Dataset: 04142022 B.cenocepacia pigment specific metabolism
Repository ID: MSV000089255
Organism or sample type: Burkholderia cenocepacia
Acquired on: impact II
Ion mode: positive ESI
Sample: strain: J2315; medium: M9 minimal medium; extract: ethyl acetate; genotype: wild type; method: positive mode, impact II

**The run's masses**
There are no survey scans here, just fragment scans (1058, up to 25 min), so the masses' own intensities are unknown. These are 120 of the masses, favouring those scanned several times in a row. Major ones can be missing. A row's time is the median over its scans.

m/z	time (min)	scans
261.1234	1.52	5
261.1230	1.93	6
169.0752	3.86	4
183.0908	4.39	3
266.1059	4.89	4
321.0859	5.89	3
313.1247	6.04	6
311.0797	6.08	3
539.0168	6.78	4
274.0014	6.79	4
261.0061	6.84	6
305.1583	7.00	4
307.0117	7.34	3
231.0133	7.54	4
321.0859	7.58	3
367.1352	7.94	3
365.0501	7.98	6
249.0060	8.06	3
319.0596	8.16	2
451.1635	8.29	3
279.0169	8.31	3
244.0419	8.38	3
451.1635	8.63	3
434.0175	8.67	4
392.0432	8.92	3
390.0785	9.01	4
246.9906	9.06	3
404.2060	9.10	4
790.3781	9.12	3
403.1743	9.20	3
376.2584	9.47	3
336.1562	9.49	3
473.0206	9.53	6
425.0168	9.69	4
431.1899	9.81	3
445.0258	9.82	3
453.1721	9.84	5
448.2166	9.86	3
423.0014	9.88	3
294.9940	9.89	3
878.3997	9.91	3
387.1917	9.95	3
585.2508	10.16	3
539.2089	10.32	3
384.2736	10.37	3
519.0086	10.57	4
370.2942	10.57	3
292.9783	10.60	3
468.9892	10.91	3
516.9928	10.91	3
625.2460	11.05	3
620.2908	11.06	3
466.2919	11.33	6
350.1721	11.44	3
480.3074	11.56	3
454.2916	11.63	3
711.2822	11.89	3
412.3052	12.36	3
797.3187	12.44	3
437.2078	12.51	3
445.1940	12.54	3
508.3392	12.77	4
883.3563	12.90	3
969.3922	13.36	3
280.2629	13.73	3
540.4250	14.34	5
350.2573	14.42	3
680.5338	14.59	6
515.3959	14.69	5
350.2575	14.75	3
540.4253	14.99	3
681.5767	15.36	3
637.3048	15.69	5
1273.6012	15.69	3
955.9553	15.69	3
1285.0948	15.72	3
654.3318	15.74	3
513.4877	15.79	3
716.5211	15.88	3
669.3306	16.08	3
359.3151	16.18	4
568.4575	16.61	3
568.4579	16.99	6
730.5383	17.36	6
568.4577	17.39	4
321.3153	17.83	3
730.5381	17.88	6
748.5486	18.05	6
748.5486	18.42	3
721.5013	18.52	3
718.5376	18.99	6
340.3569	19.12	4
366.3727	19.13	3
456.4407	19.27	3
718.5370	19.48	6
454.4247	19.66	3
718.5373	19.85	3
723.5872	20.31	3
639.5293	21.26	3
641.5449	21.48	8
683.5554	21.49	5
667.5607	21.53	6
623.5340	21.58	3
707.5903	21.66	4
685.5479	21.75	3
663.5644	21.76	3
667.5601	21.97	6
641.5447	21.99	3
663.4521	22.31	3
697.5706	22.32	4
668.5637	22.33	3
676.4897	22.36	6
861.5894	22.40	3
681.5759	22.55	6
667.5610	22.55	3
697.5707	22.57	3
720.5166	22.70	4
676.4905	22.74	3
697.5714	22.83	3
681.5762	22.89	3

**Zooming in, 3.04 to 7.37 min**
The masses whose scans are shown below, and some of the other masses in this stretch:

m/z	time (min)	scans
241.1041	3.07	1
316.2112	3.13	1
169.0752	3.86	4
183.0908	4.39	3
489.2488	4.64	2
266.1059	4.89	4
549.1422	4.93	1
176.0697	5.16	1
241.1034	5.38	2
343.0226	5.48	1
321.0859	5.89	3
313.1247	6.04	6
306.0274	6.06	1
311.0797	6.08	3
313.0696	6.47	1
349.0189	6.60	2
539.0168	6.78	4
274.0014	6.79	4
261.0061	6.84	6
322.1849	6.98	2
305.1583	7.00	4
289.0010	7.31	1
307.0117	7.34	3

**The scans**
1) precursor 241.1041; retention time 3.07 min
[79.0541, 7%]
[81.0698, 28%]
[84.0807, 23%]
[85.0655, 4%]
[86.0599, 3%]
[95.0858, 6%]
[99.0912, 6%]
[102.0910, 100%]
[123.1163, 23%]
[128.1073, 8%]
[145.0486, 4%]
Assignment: By mass alone: 99.0912 C5H11N2+, 95.0858 C7H11+, 84.0807 C5H10N+, 81.0698 C6H9+, 79.0541 C6H7+.

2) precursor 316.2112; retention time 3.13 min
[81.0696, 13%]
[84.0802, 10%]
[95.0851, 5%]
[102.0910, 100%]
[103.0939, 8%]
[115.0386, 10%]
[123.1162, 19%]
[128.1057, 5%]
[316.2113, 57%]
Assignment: Likely formula C16H29NO5 ([M+H]+, ion C16H30NO5+). Estimated probability 0.91.
Chance of each structure for C16H29NO5 [M+H]+:
- COC(=O)CCC(=O)OCCN1C(C)(C)CC(O)CC1(C)C 0.11
- CC1(C)CC(OC(=O)CCCC(=O)O)CC(C)(C)N1CCO (in silico) 0.03
- COC(=O)CCC(=O)OC1CC(C)(C)N(CCO)C(C)(C)C1 (in silico) 0.03
- none of these 0.83
Peaks:
- 81.0696: C6H9+
- 84.0802: C5H10N+
- 95.0851: C7H11+
- 102.0910: C5H12NO+
- 115.0386: C5H7O3+
- 123.1162: C9H15+
- 128.1057: C7H14NO+
- 316.2113: C16H30NO5+ precursor

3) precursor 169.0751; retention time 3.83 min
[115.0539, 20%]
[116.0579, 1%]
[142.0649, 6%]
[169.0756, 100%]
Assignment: Likely formula C11H8N2 ([M+H]+, ion C11H9N2+). Estimated probability 0.98.
Chance of each structure for C11H8N2 [M+H]+:
- Norharman, c1ccc2c(c1)[nH]c1cnccc12 0.44
- Carboline, c1ccc2c(c1)[nH]c1ncccc12 0.05
- none of these 0.51
Peaks:
- 115.0539: C9H7+ loss of C2H2N2
- 142.0649: C10H8N+ loss of HCN
- 169.0756: C11H9N2+ precursor

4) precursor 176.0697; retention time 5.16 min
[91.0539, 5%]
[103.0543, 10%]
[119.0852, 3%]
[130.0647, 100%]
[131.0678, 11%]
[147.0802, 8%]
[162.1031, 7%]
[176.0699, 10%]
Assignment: [M+H]+ of C10H9NO2, probably Indole-3-acetic acid, O=C(O)Cc1c[nH]c2ccccc12. Estimated probability 0.75. Likely class: Indoles and derivatives.
Chance of each structure for C10H9NO2 [M+H]+:
- Indole-3-acetic acid, O=C(O)Cc1c[nH]c2ccccc12 0.75
- none of these 0.25
Peaks:
- 91.0539: C7H7+ loss of C3H3NO2
- 103.0543: C8H7+ loss of C2H3NO2
- 130.0647: C9H8N+ indolylmethyl (quinolinium)
- 176.0699: C10H10NO2+ precursor

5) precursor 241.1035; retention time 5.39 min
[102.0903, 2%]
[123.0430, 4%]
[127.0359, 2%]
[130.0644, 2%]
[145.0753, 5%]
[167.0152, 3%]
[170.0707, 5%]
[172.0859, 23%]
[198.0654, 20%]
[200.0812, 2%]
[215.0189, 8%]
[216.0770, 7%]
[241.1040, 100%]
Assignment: By mass alone: 172.0859 C10H10N3+, 145.0753 C9H9N2+, 130.0644 C9H8N+.

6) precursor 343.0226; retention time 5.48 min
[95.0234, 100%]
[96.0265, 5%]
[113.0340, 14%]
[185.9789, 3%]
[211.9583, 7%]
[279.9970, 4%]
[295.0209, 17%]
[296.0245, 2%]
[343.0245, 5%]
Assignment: By mass alone: 113.0340 C4H5N2O2+, 95.0234 C4H3N2O+.

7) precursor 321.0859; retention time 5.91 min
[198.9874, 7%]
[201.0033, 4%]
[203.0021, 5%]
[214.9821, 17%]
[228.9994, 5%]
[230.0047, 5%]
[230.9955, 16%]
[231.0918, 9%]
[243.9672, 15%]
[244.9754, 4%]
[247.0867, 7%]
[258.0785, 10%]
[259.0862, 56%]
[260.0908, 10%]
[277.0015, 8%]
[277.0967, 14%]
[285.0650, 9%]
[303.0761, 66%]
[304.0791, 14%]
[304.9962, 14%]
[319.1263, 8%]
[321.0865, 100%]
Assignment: Precursor loses H2O to 303.0761, 2 H2O to 285.0650, CO2 to 277.0967, C2H2O3 to 247.0867. Candidate ion formulas, none certain: C15H14FN2O5+ 0.58. If right, neutral C15H13FN2O5, [M+H]+. If C15H14FN2O5+: assigned product ions: 303.0761 C15H12FN2O4+, 285.0650 C15H10FN2O3+, 277.0967 C14H14FN2O3+, 259.0862 C14H12FN2O2+, 247.0867 C13H12FN2O2+, 231.0918 C13H12FN2O+.

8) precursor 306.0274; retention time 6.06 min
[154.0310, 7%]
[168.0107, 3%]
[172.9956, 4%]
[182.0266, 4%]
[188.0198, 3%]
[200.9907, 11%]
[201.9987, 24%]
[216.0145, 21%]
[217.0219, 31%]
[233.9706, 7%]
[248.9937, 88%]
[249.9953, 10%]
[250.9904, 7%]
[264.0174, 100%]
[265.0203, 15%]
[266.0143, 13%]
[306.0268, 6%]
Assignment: Likely formula C11H15NO3S3 ([M+H]+, ion C11H16NO3S3+). Estimated probability 0.97.
Peaks:
- 154.0310: C7H8NOS+
- 182.0266: C8H8NO2S+
- 200.9907: C7H7NO2S2+•
- 201.9987: C7H8NO2S2+
- 216.0145: C8H10NO2S2+ loss of C3H6OS
- 217.0219: C8H11NO2S2+•
- 233.9706: C7H8NO2S3+ loss of C4H8O
- 248.9937: C8H11NO2S3+•
- 264.0174: C9H14NO2S3+ loss of C2H2O
- 306.0268: C11H16NO3S3+ precursor

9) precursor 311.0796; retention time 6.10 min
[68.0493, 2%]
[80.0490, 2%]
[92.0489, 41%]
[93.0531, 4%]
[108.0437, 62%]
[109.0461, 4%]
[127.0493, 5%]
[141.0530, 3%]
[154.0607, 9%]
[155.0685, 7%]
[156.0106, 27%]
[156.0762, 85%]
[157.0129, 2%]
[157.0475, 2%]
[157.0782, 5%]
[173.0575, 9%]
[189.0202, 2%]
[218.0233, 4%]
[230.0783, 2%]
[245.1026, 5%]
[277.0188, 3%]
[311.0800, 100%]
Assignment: Putatively Sulfadimethoxine (C12H14N4O4S, [M+H]+): COc1cc(NS(=O)(=O)c2ccc(N)cc2)nc(OC)n1 The isomer Sulfadoxine (COc1ncnc(NS(=O)(=O)c2ccc(N)cc2)c1OC) fits about as well.
Peaks:
- 68.0493: C4H6N+
- 80.0490: C5H6N+
- 92.0489: C6H6N+
- 108.0437: C6H6NO+
- 127.0493: C5H7N2O2+
- 154.0607: C6H8N3O2+
- 156.0106: C6H6NO2S+
- 156.0762: C6H10N3O2+
- 173.0575: C9H7N3O+•
- 218.0233: C6H8N3O4S+ loss of C6H7N
- 245.1026: C12H13N4O2+ loss of H2O2S
- 311.0800: C12H15N4O4S+ precursor

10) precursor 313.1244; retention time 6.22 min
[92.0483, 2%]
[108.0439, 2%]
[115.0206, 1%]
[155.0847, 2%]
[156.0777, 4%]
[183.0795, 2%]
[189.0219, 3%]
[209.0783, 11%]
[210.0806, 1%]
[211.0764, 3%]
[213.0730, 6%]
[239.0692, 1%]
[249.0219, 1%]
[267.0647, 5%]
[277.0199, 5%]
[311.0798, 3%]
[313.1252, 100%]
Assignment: By mass alone: 155.0847 C12H11+, 92.0483 C6H6N+.

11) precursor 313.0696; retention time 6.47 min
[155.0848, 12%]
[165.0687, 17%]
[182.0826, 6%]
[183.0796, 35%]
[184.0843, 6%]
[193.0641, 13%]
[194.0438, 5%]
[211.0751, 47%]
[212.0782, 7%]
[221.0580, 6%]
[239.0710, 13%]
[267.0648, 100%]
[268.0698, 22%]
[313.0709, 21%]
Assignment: The ion is C17H13O6+. Estimated probability 0.99.
Peaks:
- 165.0687: C13H9+
- 183.0796: C13H11O+
- 193.0641: C14H9O+
- 211.0751: C14H11O2+
- 221.0580: C15H9O2+ loss of C2H4O4
- 267.0648: C16H11O4+ loss of CH2O2
- 313.0709: C17H13O6+ precursor

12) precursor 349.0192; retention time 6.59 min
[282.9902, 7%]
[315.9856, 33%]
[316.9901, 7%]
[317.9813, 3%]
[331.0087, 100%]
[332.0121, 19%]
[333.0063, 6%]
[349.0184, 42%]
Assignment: The ion is best explained as C15H9O10+.

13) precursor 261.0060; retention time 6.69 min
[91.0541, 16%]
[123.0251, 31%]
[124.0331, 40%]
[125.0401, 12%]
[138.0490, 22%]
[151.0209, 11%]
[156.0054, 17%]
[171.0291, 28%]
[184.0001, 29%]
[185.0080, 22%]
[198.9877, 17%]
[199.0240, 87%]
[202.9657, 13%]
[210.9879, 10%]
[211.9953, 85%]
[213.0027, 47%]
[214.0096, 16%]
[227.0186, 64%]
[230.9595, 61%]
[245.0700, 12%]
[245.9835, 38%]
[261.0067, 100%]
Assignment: The ion is C10H13O2S3+. Estimated probability 1.00.
Peaks:
- 91.0541: C7H7+
- 123.0251: C7H7S+
- 124.0331: C7H8S+•
- 138.0490: C8H10S+•
- 151.0209: C8H7OS+
- 156.0054: C7H8S2+•
- 171.0291: C8H11S2+ loss of C2H2O2S
- 184.0001: C8H8OS2+•
- 185.0080: C8H9OS2+ loss of C2H4OS
- 198.9877: C8H7O2S2+ loss of C2H6S
- 199.0240: C9H11OS2+ loss of CH2OS
- 202.9657: C7H7OS3+ loss of C3H6O
- 210.9879: C9H7O2S2+
- 211.9953: C9H8O2S2+•
- 213.0027: C9H9O2S2+ loss of CH4S
- 214.0096: C9H10O2S2+•
- 227.0186: C10H11O2S2+ loss of H2S
- 230.9595: C8H7O2S3+ loss of C2H6
- 245.9835: C9H10O2S3+•
- 261.0067: C10H13O2S3+ precursor

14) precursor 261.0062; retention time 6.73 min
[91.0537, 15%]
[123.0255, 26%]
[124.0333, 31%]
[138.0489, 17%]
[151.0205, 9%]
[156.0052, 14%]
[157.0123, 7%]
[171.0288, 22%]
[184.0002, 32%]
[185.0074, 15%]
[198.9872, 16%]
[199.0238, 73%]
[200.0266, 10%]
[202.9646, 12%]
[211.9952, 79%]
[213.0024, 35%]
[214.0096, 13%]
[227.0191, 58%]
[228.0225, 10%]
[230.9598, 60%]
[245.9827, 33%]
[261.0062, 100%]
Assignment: The ion is C10H13O2S3+. Estimated probability 1.00.
Peaks:
- 91.0537: C7H7+
- 123.0255: C7H7S+
- 124.0333: C7H8S+•
- 138.0489: C8H10S+•
- 151.0205: C8H7OS+
- 156.0052: C7H8S2+•
- 171.0288: C8H11S2+ loss of C2H2O2S
- 184.0002: C8H8OS2+•
- 185.0074: C8H9OS2+ loss of C2H4OS
- 198.9872: C8H7O2S2+ loss of C2H6S
- 199.0238: C9H11OS2+ loss of CH2OS
- 202.9646: C7H7OS3+ loss of C3H6O
- 211.9952: C9H8O2S2+•
- 213.0024: C9H9O2S2+ loss of CH4S
- 214.0096: C9H10O2S2+•
- 227.0191: C10H11O2S2+ loss of H2S
- 230.9598: C8H7O2S3+ loss of C2H6
- 245.9827: C9H10O2S3+•
- 261.0062: C10H13O2S3+ precursor

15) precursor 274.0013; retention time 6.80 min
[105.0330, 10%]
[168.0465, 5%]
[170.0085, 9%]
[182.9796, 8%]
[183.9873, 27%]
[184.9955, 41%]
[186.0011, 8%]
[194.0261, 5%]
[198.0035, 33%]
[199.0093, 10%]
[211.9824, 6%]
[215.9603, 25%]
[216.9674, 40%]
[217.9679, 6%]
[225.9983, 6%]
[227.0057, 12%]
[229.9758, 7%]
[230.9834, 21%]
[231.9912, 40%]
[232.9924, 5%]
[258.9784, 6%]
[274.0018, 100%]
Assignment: Tentatively 7-hydroxy-5,8-bis(methylsulanyl)-4H-1,4-benzothiazin-3-one, CSc1cc(O)c(SC)c2c1NC(=O)CS2 (C10H11NO2S3, [M+H]+). Estimated probability 0.69.
Chance of each structure for C10H11NO2S3 [M+H]+:
- 7-hydroxy-5,8-bis(methylsulanyl)-4H-1,4-benzothiazin-3-one, CSc1cc(O)c(SC)c2c1NC(=O)CS2 0.69
- none of these 0.31
Peaks:
- 105.0330: C7H5O+
- 168.0465: C8H10NOS+
- 170.0085: C7H8NS2+
- 182.9796: C7H5NOS2+•
- 183.9873: C7H6NOS2+ loss of C3H6OS
- 184.9955: C7H7NOS2+•
- 194.0261: C9H8NO2S+ loss of CH4S2
- 198.0035: C8H8NOS2+ loss of C2H4OS
- 211.9824: C8H6NO2S2+ loss of C2H6S
- 215.9603: C7H6NOS3+ loss of C3H6O
- 216.9674: C7H7NOS3+•
- 225.9983: C9H8NO2S2+ loss of CH4S
- 227.0057: C9H9NO2S2+•
- 229.9758: C8H8NOS3+ loss of C2H4O
- 230.9834: C8H9NOS3+•
- 231.9912: C8H10NOS3+ loss of C2H2O
- 258.9784: C9H9NO2S3+•
- 274.0018: C10H12NO2S3+ precursor

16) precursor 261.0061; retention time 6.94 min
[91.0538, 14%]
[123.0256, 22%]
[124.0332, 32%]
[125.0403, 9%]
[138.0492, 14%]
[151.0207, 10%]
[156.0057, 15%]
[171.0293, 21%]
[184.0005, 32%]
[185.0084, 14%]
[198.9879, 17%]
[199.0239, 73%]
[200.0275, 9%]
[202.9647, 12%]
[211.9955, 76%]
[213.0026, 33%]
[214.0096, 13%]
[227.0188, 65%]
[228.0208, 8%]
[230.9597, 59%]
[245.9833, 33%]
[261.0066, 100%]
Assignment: The ion is C10H13O2S3+. Estimated probability 1.00. Likely class: Organooxygen compounds.
Peaks:
- 91.0538: C7H7+
- 123.0256: C7H7S+
- 124.0332: C7H8S+•
- 138.0492: C8H10S+•
- 151.0207: C8H7OS+
- 156.0057: C7H8S2+•
- 171.0293: C8H11S2+ loss of C2H2O2S
- 184.0005: C8H8OS2+•
- 185.0084: C8H9OS2+ loss of C2H4OS
- 198.9879: C8H7O2S2+ loss of C2H6S
- 199.0239: C9H11OS2+ loss of CH2OS
- 202.9647: C7H7OS3+ loss of C3H6O
- 211.9955: C9H8O2S2+•
- 213.0026: C9H9O2S2+ loss of CH4S
- 214.0096: C9H10O2S2+•
- 227.0188: C10H11O2S2+ loss of H2S
- 230.9597: C8H7O2S3+ loss of C2H6
- 245.9833: C9H10O2S3+•
- 261.0066: C10H13O2S3+ precursor

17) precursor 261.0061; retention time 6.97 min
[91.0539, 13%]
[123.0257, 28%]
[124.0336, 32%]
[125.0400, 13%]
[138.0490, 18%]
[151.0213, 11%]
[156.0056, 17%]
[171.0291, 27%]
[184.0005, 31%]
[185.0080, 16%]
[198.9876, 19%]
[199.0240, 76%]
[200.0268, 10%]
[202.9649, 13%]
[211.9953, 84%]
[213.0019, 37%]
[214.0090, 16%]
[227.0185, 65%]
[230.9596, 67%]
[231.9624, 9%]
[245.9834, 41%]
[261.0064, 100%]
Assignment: The ion is C10H13O2S3+. Estimated probability 1.00.
Peaks:
- 91.0539: C7H7+
- 123.0257: C7H7S+
- 124.0336: C7H8S+•
- 138.0490: C8H10S+•
- 151.0213: C8H7OS+
- 156.0056: C7H8S2+•
- 171.0291: C8H11S2+ loss of C2H2O2S
- 184.0005: C8H8OS2+•
- 185.0080: C8H9OS2+ loss of C2H4OS
- 198.9876: C8H7O2S2+ loss of C2H6S
- 199.0240: C9H11OS2+ loss of CH2OS
- 202.9649: C7H7OS3+ loss of C3H6O
- 211.9953: C9H8O2S2+•
- 213.0019: C9H9O2S2+ loss of CH4S
- 227.0185: C10H11O2S2+ loss of H2S
- 230.9596: C8H7O2S3+ loss of C2H6
- 245.9834: C9H10O2S3+•
- 261.0064: C10H13O2S3+ precursor

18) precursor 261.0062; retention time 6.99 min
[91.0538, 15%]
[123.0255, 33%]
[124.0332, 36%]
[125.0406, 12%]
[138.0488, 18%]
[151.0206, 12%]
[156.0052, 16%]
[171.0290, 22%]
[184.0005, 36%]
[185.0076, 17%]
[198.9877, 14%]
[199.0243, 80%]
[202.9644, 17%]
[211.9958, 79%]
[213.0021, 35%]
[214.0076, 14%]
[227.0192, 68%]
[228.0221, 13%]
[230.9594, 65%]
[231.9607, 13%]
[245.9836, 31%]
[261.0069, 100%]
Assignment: Likely formula C10H12O2S3 ([M+H]+, ion C10H13O2S3+). Estimated probability 1.00.
Peaks:
- 91.0538: C7H7+
- 123.0255: C7H7S+
- 124.0332: C7H8S+•
- 125.0406: C7H9S+
- 138.0488: C8H10S+•
- 151.0206: C8H7OS+
- 156.0052: C7H8S2+•
- 171.0290: C8H11S2+ loss of C2H2O2S
- 184.0005: C8H8OS2+•
- 185.0076: C8H9OS2+ loss of C2H4OS
- 198.9877: C8H7O2S2+ loss of C2H6S
- 199.0243: C9H11OS2+ loss of CH2OS
- 202.9644: C7H7OS3+ loss of C3H6O
- 211.9958: C9H8O2S2+•
- 227.0192: C10H11O2S2+ loss of H2S
- 230.9594: C8H7O2S3+ loss of C2H6
- 245.9836: C9H10O2S3+•
- 261.0069: C10H13O2S3+ precursor

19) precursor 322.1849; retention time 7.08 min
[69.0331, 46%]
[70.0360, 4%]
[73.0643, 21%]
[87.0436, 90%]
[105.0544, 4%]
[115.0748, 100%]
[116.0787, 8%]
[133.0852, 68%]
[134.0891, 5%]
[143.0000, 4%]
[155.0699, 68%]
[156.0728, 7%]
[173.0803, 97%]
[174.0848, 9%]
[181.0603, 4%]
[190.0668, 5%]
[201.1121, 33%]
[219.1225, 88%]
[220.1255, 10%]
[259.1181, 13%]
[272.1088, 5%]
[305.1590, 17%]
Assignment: Tentatively CCOC(=O)CC(C)OC(=O)CC(C)OC(=O)CC(C)O (C14H24O7, [M+NH4]+). Estimated probability 0.54.
Chance of each structure for C14H24O7 [M+NH4]+:
- CCOC(=O)CC(C)OC(=O)CC(C)OC(=O)CC(C)O 0.54
- none of these 0.46
Peaks:
- 69.0331: C4H5O+
- 73.0643: C4H9O+
- 87.0436: C4H7O2+
- 115.0748: C6H11O2+
- 133.0852: C6H13O3+
- 155.0699: C8H11O3+
- 173.0803: C8H13O4+
- 201.1121: C10H17O4+
- 219.1225: C10H19O5+
- 259.1181: C12H19O6+
- 305.1590: C14H25O7+ loss of NH3

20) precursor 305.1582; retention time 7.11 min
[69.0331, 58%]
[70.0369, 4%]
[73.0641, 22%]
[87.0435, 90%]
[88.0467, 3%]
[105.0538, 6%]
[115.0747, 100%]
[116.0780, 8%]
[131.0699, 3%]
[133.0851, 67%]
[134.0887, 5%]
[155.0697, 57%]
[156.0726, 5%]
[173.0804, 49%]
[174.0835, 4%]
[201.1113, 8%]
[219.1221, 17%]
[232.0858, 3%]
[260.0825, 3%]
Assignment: Comes out with scan 19, and the two masses fit one molecule, C14H24O7, as [M+NH4]+ there and [M+H]+ here. Tentatively CCOC(=O)CC(C)OC(=O)CC(C)OC(=O)CC(C)O (C14H24O7, [M+H]+). Estimated probability 0.64.
Chance of each structure for C14H24O7 [M+H]+:
- CCOC(=O)CC(C)OC(=O)CC(C)OC(=O)CC(C)O 0.64
- none of these 0.36
Peaks:
- 69.0331: C4H5O+
- 73.0641: C4H9O+
- 87.0435: C4H7O2+
- 105.0538: C4H9O3+
- 115.0747: C6H11O2+
- 133.0851: C6H13O3+
- 155.0697: C8H11O3+
- 173.0804: C8H13O4+
- 201.1113: C10H17O4+
- 219.1221: C10H19O5+ loss of C4H6O2

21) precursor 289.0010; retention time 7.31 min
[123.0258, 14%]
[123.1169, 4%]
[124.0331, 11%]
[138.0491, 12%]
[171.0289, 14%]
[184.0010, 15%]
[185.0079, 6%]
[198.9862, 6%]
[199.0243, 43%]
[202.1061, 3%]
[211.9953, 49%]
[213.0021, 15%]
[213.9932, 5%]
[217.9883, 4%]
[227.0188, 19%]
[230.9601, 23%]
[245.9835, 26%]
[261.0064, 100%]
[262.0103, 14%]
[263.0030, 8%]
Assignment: Likely formula C11H12O3S3 ([M+H]+, ion C11H13O3S3+). Estimated probability 0.84.
Chance of each structure for C11H14O4S3 [M+H-H2O]+:
- CSc1c(O)c(SC)c(SC)c(O)c1CC(=O)O 0.11
- none of these 0.89
Peaks:
- 123.0258: C7H7S+
- 124.0331: C7H8S+•
- 138.0491: C8H10S+•
- 171.0289: C8H11S2+
- 184.0010: C8H8OS2+•
- 185.0079: C8H9OS2+
- 198.9862: C8H7O2S2+ loss of C3H6OS
- 199.0243: C9H11OS2+ loss of C2H2O2S
- 211.9953: C9H8O2S2+•
- 213.0021: C9H9O2S2+ loss of C2H4OS
- 227.0188: C10H11O2S2+ loss of CH2OS
- 230.9601: C8H7O2S3+ loss of C3H6O
- 245.9835: C9H10O2S3+•
- 261.0064: C10H13O2S3+ loss of CO

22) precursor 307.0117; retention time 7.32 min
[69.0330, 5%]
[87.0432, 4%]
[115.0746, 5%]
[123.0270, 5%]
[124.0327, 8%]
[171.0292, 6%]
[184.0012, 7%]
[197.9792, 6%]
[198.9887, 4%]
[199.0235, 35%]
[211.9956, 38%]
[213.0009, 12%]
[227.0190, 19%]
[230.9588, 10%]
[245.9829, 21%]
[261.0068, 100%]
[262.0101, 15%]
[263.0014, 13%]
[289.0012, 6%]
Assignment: Level 2: C11H14O4S3 | [M+H]+ | CSc1c(O)c(SC)c(SC)c(O)c1CC(=O)O.
Peaks:
- 171.0292: C8H11S2+
- 199.0235: C9H11OS2+
- 211.9956: C9H8O2S2+•
- 227.0190: C10H11O2S2+ loss of CH4O2S
- 230.9588: C8H7O2S3+ loss of C3H8O2
- 245.9829: C9H10O2S3+•
- 261.0068: C10H13O2S3+ loss of CH2O2
- 289.0012: C11H13O3S3+ loss of H2O

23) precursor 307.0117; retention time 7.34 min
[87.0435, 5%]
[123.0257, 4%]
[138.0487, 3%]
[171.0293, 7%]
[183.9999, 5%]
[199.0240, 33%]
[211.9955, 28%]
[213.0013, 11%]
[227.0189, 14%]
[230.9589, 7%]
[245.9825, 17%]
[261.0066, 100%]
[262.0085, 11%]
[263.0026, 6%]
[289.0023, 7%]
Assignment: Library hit: CSc1c(O)c(SC)c(SC)c(O)c1CC(=O)O; C11H14O4S3; [M+H]+. A positional isomer or stereoisomer could give the same spectrum.
Peaks:
- 171.0293: C8H11S2+
- 199.0240: C9H11OS2+
- 211.9955: C9H8O2S2+•
- 227.0189: C10H11O2S2+ loss of CH4O2S
- 230.9589: C8H7O2S3+ loss of C3H8O2
- 245.9825: C9H10O2S3+•
- 261.0066: C10H13O2S3+ loss of CH2O2
- 289.0023: C11H13O3S3+ loss of H2O

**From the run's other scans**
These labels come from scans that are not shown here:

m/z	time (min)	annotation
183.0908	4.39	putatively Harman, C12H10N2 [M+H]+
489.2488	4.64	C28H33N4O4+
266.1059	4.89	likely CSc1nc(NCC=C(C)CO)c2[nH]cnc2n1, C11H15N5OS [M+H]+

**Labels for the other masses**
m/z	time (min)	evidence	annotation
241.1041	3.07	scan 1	unknown
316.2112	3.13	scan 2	probably C16H29NO5 [M+H]+
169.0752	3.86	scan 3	probably C11H8N2 [M+H]+
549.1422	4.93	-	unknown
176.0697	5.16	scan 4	likely Indole-3-acetic acid, C10H9NO2 [M+H]+
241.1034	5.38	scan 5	unknown
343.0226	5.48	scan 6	unknown
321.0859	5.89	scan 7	unknown
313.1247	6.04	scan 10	unknown
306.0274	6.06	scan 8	probably C11H15NO3S3 [M+H]+
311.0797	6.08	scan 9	putatively Sulfadimethoxine or an isomer, C12H14N4O4S [M+H]+, often an added standard
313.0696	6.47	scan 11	C17H13O6+
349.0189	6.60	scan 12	C15H9O10+
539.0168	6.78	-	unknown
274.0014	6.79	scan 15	tentatively 7-hydroxy-5,8-bis(methylsulanyl)-4H-1,4-benzothiazin-3-one, C10H11NO2S3 [M+H]+
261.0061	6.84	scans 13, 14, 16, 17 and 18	probably C10H12O2S3 [M+H]+
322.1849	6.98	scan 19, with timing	probably [M+NH4]+ of the molecule that gives 305.1583 (tentatively CCOC(=O)CC(C)OC(=O)CC(C)OC(=O)CC(C)O), usually a lab contaminant
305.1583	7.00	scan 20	tentatively CCOC(=O)CC(C)OC(=O)CC(C)OC(=O)CC(C)O, C14H24O7 [M+H]+, usually a lab contaminant
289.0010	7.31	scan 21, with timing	probably [M+H-H2O]+ of the molecule that gives 307.0117 (putatively CSc1c(O)c(SC)c(SC)c(O)c1CC(=O)O)
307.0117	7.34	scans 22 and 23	putatively CSc1c(O)c(SC)c(SC)c(O)c1CC(=O)O, C11H14O4S3 [M+H]+

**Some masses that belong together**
- At 7.00 min, 2 masses probably come from one molecule, tentatively CCOC(=O)CC(C)OC(=O)CC(C)OC(=O)CC(C)O (C14H24O7), usually a lab contaminant: 305.1583 [M+H]+ and 322.1849 [M+NH4]+.
- At 7.34 min, 2 masses probably come from one molecule, putatively CSc1c(O)c(SC)c(SC)c(O)c1CC(=O)O (C11H14O4S3): 307.0117 [M+H]+ and 289.0010 [M+H-H2O]+.